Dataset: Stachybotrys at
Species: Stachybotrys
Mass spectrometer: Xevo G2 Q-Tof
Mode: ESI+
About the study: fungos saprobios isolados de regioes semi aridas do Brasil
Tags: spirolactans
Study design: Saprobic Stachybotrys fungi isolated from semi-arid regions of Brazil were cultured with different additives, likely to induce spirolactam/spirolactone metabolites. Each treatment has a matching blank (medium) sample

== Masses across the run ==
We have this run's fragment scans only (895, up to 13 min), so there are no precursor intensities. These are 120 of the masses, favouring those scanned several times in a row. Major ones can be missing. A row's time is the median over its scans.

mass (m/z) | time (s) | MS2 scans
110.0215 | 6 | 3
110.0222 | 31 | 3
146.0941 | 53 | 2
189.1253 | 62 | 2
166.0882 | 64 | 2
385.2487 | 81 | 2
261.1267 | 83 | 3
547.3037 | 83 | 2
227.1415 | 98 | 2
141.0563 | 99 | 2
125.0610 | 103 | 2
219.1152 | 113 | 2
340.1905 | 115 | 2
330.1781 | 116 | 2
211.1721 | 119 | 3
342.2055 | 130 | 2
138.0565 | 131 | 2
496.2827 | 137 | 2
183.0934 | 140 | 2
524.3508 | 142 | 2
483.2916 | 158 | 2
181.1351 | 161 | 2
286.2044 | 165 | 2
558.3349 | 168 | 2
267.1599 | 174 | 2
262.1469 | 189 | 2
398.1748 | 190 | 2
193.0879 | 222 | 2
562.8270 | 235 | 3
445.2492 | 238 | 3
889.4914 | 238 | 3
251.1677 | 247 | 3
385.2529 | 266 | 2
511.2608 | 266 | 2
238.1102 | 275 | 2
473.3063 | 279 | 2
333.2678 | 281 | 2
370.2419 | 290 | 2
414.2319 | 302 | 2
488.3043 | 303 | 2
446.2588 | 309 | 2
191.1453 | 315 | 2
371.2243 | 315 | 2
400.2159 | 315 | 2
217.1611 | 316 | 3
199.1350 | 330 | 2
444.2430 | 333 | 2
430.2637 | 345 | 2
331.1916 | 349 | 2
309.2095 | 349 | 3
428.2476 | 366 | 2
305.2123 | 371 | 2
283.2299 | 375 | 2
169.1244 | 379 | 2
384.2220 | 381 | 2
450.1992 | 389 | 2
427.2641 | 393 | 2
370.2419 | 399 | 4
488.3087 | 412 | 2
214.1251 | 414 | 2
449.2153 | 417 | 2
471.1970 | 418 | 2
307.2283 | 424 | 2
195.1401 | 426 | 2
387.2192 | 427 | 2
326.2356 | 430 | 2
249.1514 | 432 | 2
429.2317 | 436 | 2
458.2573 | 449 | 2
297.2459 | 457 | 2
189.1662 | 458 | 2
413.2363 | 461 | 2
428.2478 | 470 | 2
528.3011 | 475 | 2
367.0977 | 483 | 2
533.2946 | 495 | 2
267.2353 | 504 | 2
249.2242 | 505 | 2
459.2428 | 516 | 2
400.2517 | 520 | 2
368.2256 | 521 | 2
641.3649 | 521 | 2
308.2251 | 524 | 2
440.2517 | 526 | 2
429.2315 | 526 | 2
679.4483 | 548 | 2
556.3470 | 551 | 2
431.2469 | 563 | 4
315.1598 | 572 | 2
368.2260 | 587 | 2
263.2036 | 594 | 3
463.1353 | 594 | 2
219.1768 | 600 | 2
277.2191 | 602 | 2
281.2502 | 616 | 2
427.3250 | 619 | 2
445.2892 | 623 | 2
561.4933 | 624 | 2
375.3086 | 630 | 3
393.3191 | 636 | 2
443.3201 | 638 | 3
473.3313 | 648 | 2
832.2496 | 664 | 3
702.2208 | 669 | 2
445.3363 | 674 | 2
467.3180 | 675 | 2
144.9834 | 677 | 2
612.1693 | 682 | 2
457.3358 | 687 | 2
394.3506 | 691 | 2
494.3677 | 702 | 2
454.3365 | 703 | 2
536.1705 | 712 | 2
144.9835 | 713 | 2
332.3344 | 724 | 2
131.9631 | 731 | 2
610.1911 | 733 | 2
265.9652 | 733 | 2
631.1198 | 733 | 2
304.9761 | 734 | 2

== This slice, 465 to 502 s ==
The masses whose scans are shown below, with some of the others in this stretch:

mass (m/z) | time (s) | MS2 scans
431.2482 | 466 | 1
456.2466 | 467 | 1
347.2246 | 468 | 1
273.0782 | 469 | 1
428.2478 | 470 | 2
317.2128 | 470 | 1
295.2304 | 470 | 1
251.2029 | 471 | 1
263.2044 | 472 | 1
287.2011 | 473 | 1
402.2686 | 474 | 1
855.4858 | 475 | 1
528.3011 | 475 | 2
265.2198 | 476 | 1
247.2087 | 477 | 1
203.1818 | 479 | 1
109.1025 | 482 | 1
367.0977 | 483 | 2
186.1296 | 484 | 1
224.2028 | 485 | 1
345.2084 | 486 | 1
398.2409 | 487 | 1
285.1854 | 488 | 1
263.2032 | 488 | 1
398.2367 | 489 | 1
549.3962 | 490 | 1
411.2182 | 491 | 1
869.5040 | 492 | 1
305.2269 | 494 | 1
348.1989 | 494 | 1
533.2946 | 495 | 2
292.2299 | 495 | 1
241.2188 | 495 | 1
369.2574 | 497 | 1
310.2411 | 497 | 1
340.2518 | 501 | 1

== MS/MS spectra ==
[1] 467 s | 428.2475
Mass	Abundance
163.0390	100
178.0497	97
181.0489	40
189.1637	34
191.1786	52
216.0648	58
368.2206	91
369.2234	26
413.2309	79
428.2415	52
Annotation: [M+H]+ of C25H33NO5; probably Stachybomycin E, CC(=O)OC1CCC2(C)C(CCC(C)C23Cc2c(O)cc4c(c2O3)CN=C4O)C1(C)C or a near isomer. Class: Isoindoles and derivatives.
Fragment ions:
- 428.2415: C25H34NO5+ (precursor)
- 368.2206: C23H30NO3+ loss of C2H4O2
- 216.0648: C12H10NO3+
- 191.1786: C14H23+
- 189.1637: C14H21+
- 181.0489: C9H9O4+
- 178.0497: C9H8NO3+
- 163.0390: C9H7O3+

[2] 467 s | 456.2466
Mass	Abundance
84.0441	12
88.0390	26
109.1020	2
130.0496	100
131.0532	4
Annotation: Ranked ion formulas (unconfirmed): C23H38NO6S+ 0.59. The first would be C23H37NO6S as [M+H]+. If C23H38NO6S+: peaks explained: 130.0496 C5H8NO3+, 88.0390 C3H6NO2+, 84.0441 C4H6NO+.

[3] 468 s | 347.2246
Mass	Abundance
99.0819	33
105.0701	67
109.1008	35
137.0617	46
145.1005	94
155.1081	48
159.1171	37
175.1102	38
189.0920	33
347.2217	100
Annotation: Likely formula C21H30O4 ([M+H]+, ion C21H31O4+).
Fragment ions:
- 347.2217: C21H31O4+ (precursor)
- 175.1102: C12H15O+
- 159.1171: C12H15+
- 145.1005: C11H13+
- 109.1008: C8H13+
- 105.0701: C8H9+

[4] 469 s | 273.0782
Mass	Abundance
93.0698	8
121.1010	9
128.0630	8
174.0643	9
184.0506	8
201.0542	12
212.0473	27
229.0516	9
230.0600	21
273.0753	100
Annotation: Likely formula C15H12O5 ([M+H]+, ion C15H13O5+).

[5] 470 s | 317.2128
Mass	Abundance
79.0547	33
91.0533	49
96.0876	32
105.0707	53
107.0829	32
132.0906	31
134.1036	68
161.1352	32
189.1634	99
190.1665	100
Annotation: The ion is C18H30NaO3+. This ion alone may not settle the call.

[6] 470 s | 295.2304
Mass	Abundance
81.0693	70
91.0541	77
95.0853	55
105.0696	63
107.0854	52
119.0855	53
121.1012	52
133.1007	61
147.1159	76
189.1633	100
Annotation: The ion is C18H31O3+.
Fragment ions:
- 189.1633: C14H21+
- 147.1159: C11H15+
- 133.1007: C10H13+
- 121.1012: C9H13+
- 119.0855: C9H11+
- 107.0854: C8H11+
- 105.0696: C8H9+
- 95.0853: C7H11+
- 91.0541: C7H7+
- 81.0693: C6H9+

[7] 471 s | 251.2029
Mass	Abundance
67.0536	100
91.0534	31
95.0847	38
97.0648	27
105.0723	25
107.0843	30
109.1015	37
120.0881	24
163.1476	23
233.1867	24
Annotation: The ion is C16H27O2+.

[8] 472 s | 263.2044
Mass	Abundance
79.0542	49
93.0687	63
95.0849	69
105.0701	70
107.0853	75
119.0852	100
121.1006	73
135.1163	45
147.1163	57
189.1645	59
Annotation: The ion is C17H27O2+.
Fragment ions:
- 189.1645: C14H21+ loss of C3H6O2
- 147.1163: C11H15+
- 135.1163: C10H15+
- 121.1006: C9H13+
- 119.0852: C9H11+
- 107.0853: C8H11+
- 105.0701: C8H9+
- 95.0849: C7H11+
- 93.0687: C7H9+
- 79.0542: C6H7+

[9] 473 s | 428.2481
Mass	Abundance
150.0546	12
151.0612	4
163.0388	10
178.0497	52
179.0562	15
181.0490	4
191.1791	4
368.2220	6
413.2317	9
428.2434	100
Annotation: The ion is C25H34NO5+.
Fragment ions:
- 428.2434: C25H34NO5+ (precursor)
- 368.2220: C23H30NO3+ loss of C2H4O2
- 191.1791: C14H23+
- 181.0490: C9H9O4+
- 179.0562: C9H9NO3+•
- 178.0497: C9H8NO3+
- 163.0388: C9H7O3+
- 150.0546: C8H8NO2+

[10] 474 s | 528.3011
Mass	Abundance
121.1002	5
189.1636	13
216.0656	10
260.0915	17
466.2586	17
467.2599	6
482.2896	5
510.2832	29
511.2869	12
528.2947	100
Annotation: Best ion formula, uncertain: C30H42NO7+.
Fragment ions:
- 528.2947: C30H42NO7+ (precursor)
- 510.2832: C30H40NO6+ loss of H2O
- 482.2896: C29H40NO5+ loss of CH2O2
- 466.2586: C28H36NO5+ loss of C2H6O2
- 260.0915: C14H14NO4+
- 216.0656: C12H10NO3+
- 189.1636: C14H21+
- 121.1002: C9H13+

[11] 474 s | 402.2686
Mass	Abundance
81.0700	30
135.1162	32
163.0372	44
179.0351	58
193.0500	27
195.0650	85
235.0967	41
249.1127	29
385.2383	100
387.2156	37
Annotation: Best ion formula, uncertain: C24H36NO4+.
Fragment ions:
- 385.2383: C24H33O4+ loss of NH3
- 249.1127: C14H17O4+
- 235.0967: C13H15O4+
- 195.0650: C10H11O4+
- 193.0500: C10H9O4+
- 135.1162: C10H15+
- 81.0700: C6H9+

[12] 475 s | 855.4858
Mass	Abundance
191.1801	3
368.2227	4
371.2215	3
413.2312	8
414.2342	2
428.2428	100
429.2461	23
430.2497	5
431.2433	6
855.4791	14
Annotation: Tentatively Stachybomycin E, CC(=O)OC1CCC2(C)C(CCC(C)C23Cc2c(O)cc4c(c2O3)CN=C4O)C1(C)C or a related isomer (C25H33NO5, [2M+H]+). This ion alone may not settle the call.
Fragment ions:
- 855.4791: C50H67N2O10+ (precursor)
- 431.2433: C25H35O6+
- 428.2428: C25H34NO5+
- 413.2312: C25H33O5+

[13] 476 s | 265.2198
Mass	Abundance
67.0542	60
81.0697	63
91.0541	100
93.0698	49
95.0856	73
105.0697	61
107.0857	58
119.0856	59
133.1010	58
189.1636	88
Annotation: The ion is C17H29O2+.
Fragment ions:
- 189.1636: C14H21+ loss of C3H8O2
- 133.1010: C10H13+
- 119.0856: C9H11+
- 107.0857: C8H11+
- 105.0697: C8H9+
- 95.0856: C7H11+
- 93.0698: C7H9+
- 91.0541: C7H7+
- 81.0697: C6H9+
- 67.0542: C5H7+

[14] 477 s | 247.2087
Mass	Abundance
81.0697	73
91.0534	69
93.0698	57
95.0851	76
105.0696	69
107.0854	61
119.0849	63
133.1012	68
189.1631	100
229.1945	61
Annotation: The ion is C17H27O+.
Fragment ions:
- 229.1945: C17H25+ loss of H2O
- 189.1631: C14H21+ loss of C3H6O
- 133.1012: C10H13+
- 119.0849: C9H11+
- 107.0854: C8H11+
- 105.0696: C8H9+
- 95.0851: C7H11+
- 93.0698: C7H9+
- 91.0534: C7H7+
- 81.0697: C6H9+

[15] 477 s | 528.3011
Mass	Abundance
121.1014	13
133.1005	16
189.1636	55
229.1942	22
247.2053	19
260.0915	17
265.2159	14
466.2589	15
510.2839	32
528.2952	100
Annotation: Best ion formula, uncertain: C30H42NO7+.
Fragment ions:
- 528.2952: C30H42NO7+ (precursor)
- 510.2839: C30H40NO6+ loss of H2O
- 466.2589: C28H36NO5+ loss of C2H6O2
- 265.2159: C17H29O2+
- 260.0915: C14H14NO4+
- 247.2053: C17H27O+
- 229.1942: C17H25+
- 189.1636: C14H21+
- 133.1005: C10H13+
- 121.1014: C9H13+

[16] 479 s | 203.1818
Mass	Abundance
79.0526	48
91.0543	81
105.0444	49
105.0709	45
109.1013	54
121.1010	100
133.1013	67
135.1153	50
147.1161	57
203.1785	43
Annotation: The ion is C15H23+.
Fragment ions:
- 203.1785: C15H23+ (precursor)
- 147.1161: C11H15+ loss of C4H8
- 133.1013: C10H13+ loss of C5H10
- 121.1010: C9H13+ loss of C6H10
- 109.1013: C8H13+ loss of C7H10
- 91.0543: C7H7+

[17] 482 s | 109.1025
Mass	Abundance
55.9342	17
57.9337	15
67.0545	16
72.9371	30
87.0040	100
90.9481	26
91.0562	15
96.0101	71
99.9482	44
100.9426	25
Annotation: Best ion formula, uncertain: C8H13+. May be an in-source fragment. Much of the strong signal is not assigned to this ion.

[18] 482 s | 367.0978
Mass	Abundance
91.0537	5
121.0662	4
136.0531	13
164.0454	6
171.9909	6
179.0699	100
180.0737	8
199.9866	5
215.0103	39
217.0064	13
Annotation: Likely formula C18H19ClO6 ([M+H]+, ion C18H20ClO6+).
Fragment ions:
- 215.0103: C9H8ClO4+
- 179.0699: C10H11O3+
- 91.0537: C7H7+
Ranked candidates for C18H19ClO6 [M+H]+:
- COc1cc(C)c(C(=O)c2c(OC)cc(OC)c(Cl)c2O)c(OC)c1 (in silico) (0.13)
- none of these (0.87)

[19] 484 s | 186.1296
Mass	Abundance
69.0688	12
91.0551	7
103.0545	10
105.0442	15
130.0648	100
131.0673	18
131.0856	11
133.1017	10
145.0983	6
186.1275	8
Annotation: Likely formula C13H15N ([M+H]+, ion C13H16N+). Class: Indoles and derivatives.
Fragment ions:
- 186.1275: C13H16N+ (precursor)
- 133.1017: C10H13+ loss of C3H3N
- 131.0856: C10H11+ loss of C3H5N
- 130.0648: C9H8N+ loss of C4H8
- 103.0545: C8H7+ loss of C5H9N
- 91.0551: C7H7+ loss of C6H9N
- 69.0688: C5H9+
Ranked candidates for C13H15N [M+H]+:
- 3-prenylindole, CC(C)=CCc1c[nH]c2ccccc12 (0.09)
- 3-(2-methylbut-3-enyl)-1H-indole, C=CC(C)Cc1c[nH]c2ccccc12 (0.03)
- none of these (0.88)

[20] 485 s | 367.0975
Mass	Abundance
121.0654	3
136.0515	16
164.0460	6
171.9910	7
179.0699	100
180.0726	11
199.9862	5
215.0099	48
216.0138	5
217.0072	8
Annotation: Likely formula C18H19ClO6 ([M+H]+, ion C18H20ClO6+). Class: Benzene and substituted derivatives.
Fragment ions:
- 215.0099: C9H8ClO4+
- 179.0699: C10H11O3+
- 136.0515: C8H8O2+•
Ranked candidates for C18H19ClO6 [M+H]+:
- COc1cc(C)c(C(=O)c2c(OC)cc(OC)c(Cl)c2O)c(OC)c1 (in silico) (0.13)
- none of these (0.87)

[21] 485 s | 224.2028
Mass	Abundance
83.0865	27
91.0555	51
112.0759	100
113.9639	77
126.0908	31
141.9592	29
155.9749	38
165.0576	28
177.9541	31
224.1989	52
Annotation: Likely formula C14H25NO ([M+H]+, ion C14H26NO+). Much of the strong signal is not assigned to this ion.

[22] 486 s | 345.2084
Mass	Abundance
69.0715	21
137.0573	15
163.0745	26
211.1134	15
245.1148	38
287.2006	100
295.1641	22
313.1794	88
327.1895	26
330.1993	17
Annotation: The ion is C21H29O4+.

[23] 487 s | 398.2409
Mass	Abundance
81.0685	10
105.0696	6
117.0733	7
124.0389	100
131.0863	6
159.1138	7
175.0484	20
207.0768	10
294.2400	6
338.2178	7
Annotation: By mass alone: 131.0863 C10H11+, 105.0696 C8H9+.

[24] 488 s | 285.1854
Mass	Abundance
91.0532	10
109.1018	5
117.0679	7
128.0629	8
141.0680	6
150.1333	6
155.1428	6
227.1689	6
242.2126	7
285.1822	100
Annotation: Best ion formula, uncertain: C17H26NaO2+.

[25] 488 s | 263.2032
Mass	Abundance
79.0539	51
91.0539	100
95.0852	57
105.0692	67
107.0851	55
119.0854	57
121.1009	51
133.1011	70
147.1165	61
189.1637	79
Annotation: The ion is C17H27O2+.
Fragment ions:
- 189.1637: C14H21+ loss of C3H6O2
- 147.1165: C11H15+
- 133.1011: C10H13+
- 121.1009: C9H13+
- 119.0854: C9H11+
- 107.0851: C8H11+
- 105.0692: C8H9+
- 95.0852: C7H11+
- 91.0539: C7H7+
- 79.0539: C6H7+

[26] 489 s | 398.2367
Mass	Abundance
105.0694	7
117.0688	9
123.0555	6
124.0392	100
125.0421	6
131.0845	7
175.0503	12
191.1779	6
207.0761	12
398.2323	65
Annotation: The ion is C24H32NO4+. This scan alone may not settle the call.
Fragment ions:
- 398.2323: C24H32NO4+ (precursor)
- 191.1779: C14H23+
- 131.0845: C10H11+
- 124.0392: C6H6NO2+
- 117.0688: C9H9+
- 105.0694: C8H9+

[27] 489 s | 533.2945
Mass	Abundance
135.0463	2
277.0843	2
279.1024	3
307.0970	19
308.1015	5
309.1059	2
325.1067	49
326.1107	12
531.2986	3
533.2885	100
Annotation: Best ion formula, uncertain: C33H41O6+.
Fragment ions:
- 533.2885: C33H41O6+ (precursor)
- 325.1067: C19H17O5+
- 307.0970: C19H15O4+
- 279.1024: C18H15O3+

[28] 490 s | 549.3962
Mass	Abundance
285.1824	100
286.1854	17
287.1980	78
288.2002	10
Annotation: Ranked ion formulas (unconfirmed): C29H58O7P+ 0.44.

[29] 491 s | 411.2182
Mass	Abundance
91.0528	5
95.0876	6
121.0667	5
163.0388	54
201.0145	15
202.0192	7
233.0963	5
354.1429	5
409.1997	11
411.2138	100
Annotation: Best ion formula, uncertain: C23H32NaO5+.
Fragment ions:
- 411.2138: C23H32NaO5+ (precursor)
- 201.0145: C9H6NaO4+
- 163.0388: C9H7O3+

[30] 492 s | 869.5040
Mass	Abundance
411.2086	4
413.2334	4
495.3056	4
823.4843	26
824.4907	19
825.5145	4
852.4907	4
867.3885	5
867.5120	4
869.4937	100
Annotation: Likely formula C51H68N2O10 ([M+H]+, ion C51H69N2O10+). This scan alone may not settle the call.
Fragment ions:
- 869.4937: C51H69N2O10+ (precursor)
- 852.4907: C51H68N2O9+•
- 824.4907: C50H68N2O8+•
- 823.4843: C50H67N2O8+ loss of CH2O2
- 413.2334: C25H33O5+
Ranked candidates for C51H68N2O10 [M+H]+:
- CC(C)=CCCC(C)=CCCC1(C)Oc2c(c(O)cc3c2CN(CCCC(C(=O)O)N2Cc4c(cc(O)c5c4OC(C)(CCC=C(C)CCC=C(C)C)C(O)C5)C2=O)C3=O)CC1O (0.25)
- CC(C)=CCCC(C)=CCCC1(C)Oc2c(c(O)cc3c2CN(CCCC(OC=O)N2Cc4c(cc(O)c5c4OC(C)(CCC=C(C)CCC=C(C)C)C(O)C5)C2=O)C3=O)CC1O (0.16)
- none of these (0.59)

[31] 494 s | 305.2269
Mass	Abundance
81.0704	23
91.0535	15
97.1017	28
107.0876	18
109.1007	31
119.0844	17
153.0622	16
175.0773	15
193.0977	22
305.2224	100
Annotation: By mass alone: 109.1007 C8H13+, 97.1017 C7H13+, 91.0535 C7H7+, 81.0704 C6H9+. Ranked ion formulas (unconfirmed): C16H34O3P+ 0.40.

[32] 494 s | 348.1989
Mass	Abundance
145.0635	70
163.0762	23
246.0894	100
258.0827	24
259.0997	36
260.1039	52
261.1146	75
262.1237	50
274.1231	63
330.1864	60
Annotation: Best ion formula, uncertain: C23H26NO2+.
Fragment ions:
- 330.1864: C23H24NO+ loss of H2O
- 274.1231: C19H16NO+ loss of C4H10O
- 262.1237: C18H16NO+ loss of C5H10O
- 261.1146: C18H15NO+•
- 259.0997: C18H13NO+•
- 246.0894: C17H12NO+
- 145.0635: C10H9O+

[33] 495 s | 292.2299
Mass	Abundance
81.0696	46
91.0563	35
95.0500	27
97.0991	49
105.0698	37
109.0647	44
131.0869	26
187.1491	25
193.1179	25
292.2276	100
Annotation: The ion is C18H30NO2+.

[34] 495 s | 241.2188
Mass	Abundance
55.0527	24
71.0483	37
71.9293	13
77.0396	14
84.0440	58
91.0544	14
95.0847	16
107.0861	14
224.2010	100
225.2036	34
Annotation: Best ion formula, uncertain: C15H29O2+. Much of the strong signal is not assigned to this ion.

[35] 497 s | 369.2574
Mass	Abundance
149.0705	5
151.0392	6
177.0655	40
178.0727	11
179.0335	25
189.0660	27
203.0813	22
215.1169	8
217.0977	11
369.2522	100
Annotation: Likely formula C23H32N2O2 ([M+H]+, ion C23H33N2O2+).
Fragment ions:
- 369.2522: C23H33N2O2+ (precursor)
- 217.0977: C12H13N2O2+
- 215.1169: C13H15N2O+
- 203.0813: C11H11N2O2+
- 189.0660: C10H9N2O2+
- 178.0727: C9H10N2O2+•
- 177.0655: C9H9N2O2+
- 149.0705: C8H9N2O+

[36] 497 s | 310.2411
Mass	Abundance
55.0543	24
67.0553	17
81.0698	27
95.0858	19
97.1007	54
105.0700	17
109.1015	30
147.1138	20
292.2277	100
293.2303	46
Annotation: Likely formula C18H31NO3 ([M+H]+, ion C18H32NO3+).
Fragment ions:
- 292.2277: C18H30NO2+ loss of H2O
- 109.1015: C8H13+
- 105.0700: C8H9+
- 97.1007: C7H13+
- 95.0858: C7H11+
- 81.0698: C6H9+
- 55.0543: C4H7+

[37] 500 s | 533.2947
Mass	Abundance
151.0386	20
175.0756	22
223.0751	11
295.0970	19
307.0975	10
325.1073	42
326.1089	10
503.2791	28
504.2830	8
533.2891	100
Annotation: Best ion formula, uncertain: C33H41O6+. This scan alone may not settle the call.
Fragment ions:
- 503.2791: C32H39O5+ loss of CH2O
- 325.1073: C19H17O5+
- 307.0975: C19H15O4+
- 295.0970: C18H15O4+
- 223.0751: C15H11O2+
- 175.0756: C11H11O2+
- 151.0386: C8H7O3+

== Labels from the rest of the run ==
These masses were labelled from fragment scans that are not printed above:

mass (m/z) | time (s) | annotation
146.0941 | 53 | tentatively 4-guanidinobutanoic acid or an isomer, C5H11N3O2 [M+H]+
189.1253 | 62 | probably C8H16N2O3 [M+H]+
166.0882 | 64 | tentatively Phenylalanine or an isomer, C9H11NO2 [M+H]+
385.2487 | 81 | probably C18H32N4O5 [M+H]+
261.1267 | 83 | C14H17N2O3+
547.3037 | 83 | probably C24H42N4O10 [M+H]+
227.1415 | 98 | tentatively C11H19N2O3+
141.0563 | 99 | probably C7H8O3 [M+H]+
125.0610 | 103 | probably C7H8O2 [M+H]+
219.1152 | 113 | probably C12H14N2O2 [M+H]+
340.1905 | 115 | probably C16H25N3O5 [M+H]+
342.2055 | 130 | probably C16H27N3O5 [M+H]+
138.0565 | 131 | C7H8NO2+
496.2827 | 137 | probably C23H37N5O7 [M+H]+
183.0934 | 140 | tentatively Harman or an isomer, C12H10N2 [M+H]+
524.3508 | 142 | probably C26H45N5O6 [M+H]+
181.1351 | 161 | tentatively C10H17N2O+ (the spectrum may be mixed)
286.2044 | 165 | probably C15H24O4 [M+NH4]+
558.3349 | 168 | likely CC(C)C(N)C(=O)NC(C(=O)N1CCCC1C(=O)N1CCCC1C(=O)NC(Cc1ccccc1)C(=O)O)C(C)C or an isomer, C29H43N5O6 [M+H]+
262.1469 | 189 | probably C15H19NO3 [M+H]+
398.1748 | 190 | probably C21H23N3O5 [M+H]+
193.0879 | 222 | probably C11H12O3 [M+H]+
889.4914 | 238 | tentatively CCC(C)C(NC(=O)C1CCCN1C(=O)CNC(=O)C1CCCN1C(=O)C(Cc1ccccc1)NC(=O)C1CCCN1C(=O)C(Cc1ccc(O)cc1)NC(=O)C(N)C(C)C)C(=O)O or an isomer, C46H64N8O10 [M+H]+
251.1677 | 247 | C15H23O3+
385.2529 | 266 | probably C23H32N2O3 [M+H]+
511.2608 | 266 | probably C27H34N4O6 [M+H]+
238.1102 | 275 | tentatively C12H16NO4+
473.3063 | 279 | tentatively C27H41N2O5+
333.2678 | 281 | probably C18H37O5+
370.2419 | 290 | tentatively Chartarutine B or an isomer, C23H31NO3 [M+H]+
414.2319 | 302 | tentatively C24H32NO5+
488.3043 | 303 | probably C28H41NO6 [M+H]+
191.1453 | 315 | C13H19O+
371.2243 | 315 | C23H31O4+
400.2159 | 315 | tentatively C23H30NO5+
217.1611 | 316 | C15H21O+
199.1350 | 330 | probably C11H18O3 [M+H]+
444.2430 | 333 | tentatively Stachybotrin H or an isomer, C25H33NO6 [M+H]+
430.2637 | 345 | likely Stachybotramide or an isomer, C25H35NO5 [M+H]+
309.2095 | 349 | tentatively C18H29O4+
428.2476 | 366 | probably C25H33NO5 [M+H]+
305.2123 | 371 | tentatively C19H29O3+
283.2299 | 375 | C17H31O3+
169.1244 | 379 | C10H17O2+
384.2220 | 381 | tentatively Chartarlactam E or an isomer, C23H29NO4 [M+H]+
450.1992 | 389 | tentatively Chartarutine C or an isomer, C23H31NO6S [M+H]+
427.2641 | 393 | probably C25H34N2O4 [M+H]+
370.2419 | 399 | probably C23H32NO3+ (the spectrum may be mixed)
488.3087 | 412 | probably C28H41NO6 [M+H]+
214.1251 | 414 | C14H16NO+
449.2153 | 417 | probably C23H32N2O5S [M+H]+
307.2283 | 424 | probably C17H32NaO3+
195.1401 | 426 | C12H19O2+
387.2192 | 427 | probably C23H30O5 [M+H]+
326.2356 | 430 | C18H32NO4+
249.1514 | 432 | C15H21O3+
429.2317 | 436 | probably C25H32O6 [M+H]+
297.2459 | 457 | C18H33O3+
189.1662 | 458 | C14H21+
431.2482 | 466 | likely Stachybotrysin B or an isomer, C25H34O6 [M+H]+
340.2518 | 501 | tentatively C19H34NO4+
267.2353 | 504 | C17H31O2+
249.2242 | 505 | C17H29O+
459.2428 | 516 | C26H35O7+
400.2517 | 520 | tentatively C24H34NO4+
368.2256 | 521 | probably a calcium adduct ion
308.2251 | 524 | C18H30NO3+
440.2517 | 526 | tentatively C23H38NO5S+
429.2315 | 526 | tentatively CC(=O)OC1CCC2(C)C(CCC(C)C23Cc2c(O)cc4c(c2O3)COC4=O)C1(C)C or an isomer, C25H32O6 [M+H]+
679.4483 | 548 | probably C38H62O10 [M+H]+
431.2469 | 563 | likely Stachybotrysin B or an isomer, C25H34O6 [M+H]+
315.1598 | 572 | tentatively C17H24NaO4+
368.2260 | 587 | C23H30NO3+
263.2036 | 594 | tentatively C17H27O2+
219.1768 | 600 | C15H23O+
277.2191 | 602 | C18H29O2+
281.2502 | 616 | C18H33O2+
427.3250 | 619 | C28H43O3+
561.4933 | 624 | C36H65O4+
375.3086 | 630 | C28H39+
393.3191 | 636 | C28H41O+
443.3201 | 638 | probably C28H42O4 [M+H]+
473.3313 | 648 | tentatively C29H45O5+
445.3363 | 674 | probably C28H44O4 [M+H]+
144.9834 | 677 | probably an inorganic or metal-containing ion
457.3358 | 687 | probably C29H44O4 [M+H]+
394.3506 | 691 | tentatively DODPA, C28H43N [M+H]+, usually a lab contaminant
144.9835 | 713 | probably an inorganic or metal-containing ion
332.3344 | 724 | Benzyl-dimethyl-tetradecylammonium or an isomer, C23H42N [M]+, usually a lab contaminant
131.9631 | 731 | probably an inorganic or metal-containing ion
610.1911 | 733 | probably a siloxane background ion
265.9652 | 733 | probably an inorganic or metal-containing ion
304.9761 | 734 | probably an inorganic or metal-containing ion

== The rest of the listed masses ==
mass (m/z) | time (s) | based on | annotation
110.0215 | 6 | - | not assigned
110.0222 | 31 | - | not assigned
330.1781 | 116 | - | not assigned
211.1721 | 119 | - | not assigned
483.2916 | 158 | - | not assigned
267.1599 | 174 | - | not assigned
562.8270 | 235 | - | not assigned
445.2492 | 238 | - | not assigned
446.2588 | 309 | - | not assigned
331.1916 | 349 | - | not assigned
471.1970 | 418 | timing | probably [M+Na]+ of the molecule that gives 449.2153 (C23H32N2O5S)
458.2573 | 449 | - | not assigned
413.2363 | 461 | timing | probably [M+H-H2O]+ of the molecule that gives 431.2482 (likely Stachybotrysin B or an isomer)
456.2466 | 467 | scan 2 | not assigned
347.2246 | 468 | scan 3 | probably C21H30O4 [M+H]+
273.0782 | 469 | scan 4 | probably C15H12O5 [M+H]+
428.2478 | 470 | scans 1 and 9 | likely Stachybomycin E or an isomer, C25H33NO5 [M+H]+
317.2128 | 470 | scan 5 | probably C18H30NaO3+
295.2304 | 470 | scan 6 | C18H31O3+
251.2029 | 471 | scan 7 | probably C16H27O2+
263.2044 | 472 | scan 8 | C17H27O2+
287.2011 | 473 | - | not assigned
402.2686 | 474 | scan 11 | tentatively C24H36NO4+
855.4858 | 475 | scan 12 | tentatively Stachybomycin E or an isomer, C25H33NO5 [2M+H]+
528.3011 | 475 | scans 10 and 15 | tentatively C30H42NO7+
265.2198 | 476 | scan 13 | C17H29O2+
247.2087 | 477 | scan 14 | C17H27O+
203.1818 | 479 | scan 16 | C15H23+
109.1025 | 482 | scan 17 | tentatively C8H13+ (the spectrum may be mixed)
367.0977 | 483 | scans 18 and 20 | probably C18H19ClO6 [M+H]+
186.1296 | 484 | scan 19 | probably C13H15N [M+H]+
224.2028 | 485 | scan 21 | probably C14H25NO [M+H]+ (the spectrum may be mixed)
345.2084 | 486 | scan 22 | probably C21H29O4+
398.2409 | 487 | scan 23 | not assigned
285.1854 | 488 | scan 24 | tentatively C17H26NaO2+
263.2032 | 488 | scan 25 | C17H27O2+
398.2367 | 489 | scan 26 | probably C24H32NO4+
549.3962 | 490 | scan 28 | not assigned
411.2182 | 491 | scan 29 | tentatively C23H32NaO5+
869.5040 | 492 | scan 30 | probably C51H68N2O10 [M+H]+
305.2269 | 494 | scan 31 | not assigned
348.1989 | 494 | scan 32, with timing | tentatively C23H26NO2+, though it may just be [M+K]+ of the molecule that gives 310.2411 (C18H31NO3)
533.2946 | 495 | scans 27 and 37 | tentatively C33H41O6+
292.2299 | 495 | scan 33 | probably C18H30NO2+
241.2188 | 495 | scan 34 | tentatively C15H29O2+ (the spectrum may be mixed)
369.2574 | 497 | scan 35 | probably C23H32N2O2 [M+H]+
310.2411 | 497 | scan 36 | probably C18H31NO3 [M+H]+
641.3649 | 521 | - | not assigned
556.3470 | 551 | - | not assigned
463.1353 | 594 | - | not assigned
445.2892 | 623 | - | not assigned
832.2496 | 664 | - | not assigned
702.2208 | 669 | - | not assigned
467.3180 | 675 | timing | probably [M+Na]+ of the molecule that gives 445.3363 (C28H44O4)
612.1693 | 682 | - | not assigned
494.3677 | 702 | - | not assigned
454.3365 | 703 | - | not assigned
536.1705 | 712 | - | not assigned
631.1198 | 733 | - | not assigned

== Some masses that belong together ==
- At 417 s, 2 masses probably come from one molecule, C23H32N2O5S: 449.2153 [M+H]+ and 471.1970 [M+Na]+.
- At 466 s, 2 masses probably come from one molecule, likely Stachybotrysin B or an isomer (C25H34O6): 431.2482 [M+H]+ and 413.2363 [M+H-H2O]+.
- At 674 s, 2 masses probably come from one molecule, C28H44O4: 445.3363 [M+H]+ and 467.3180 [M+Na]+.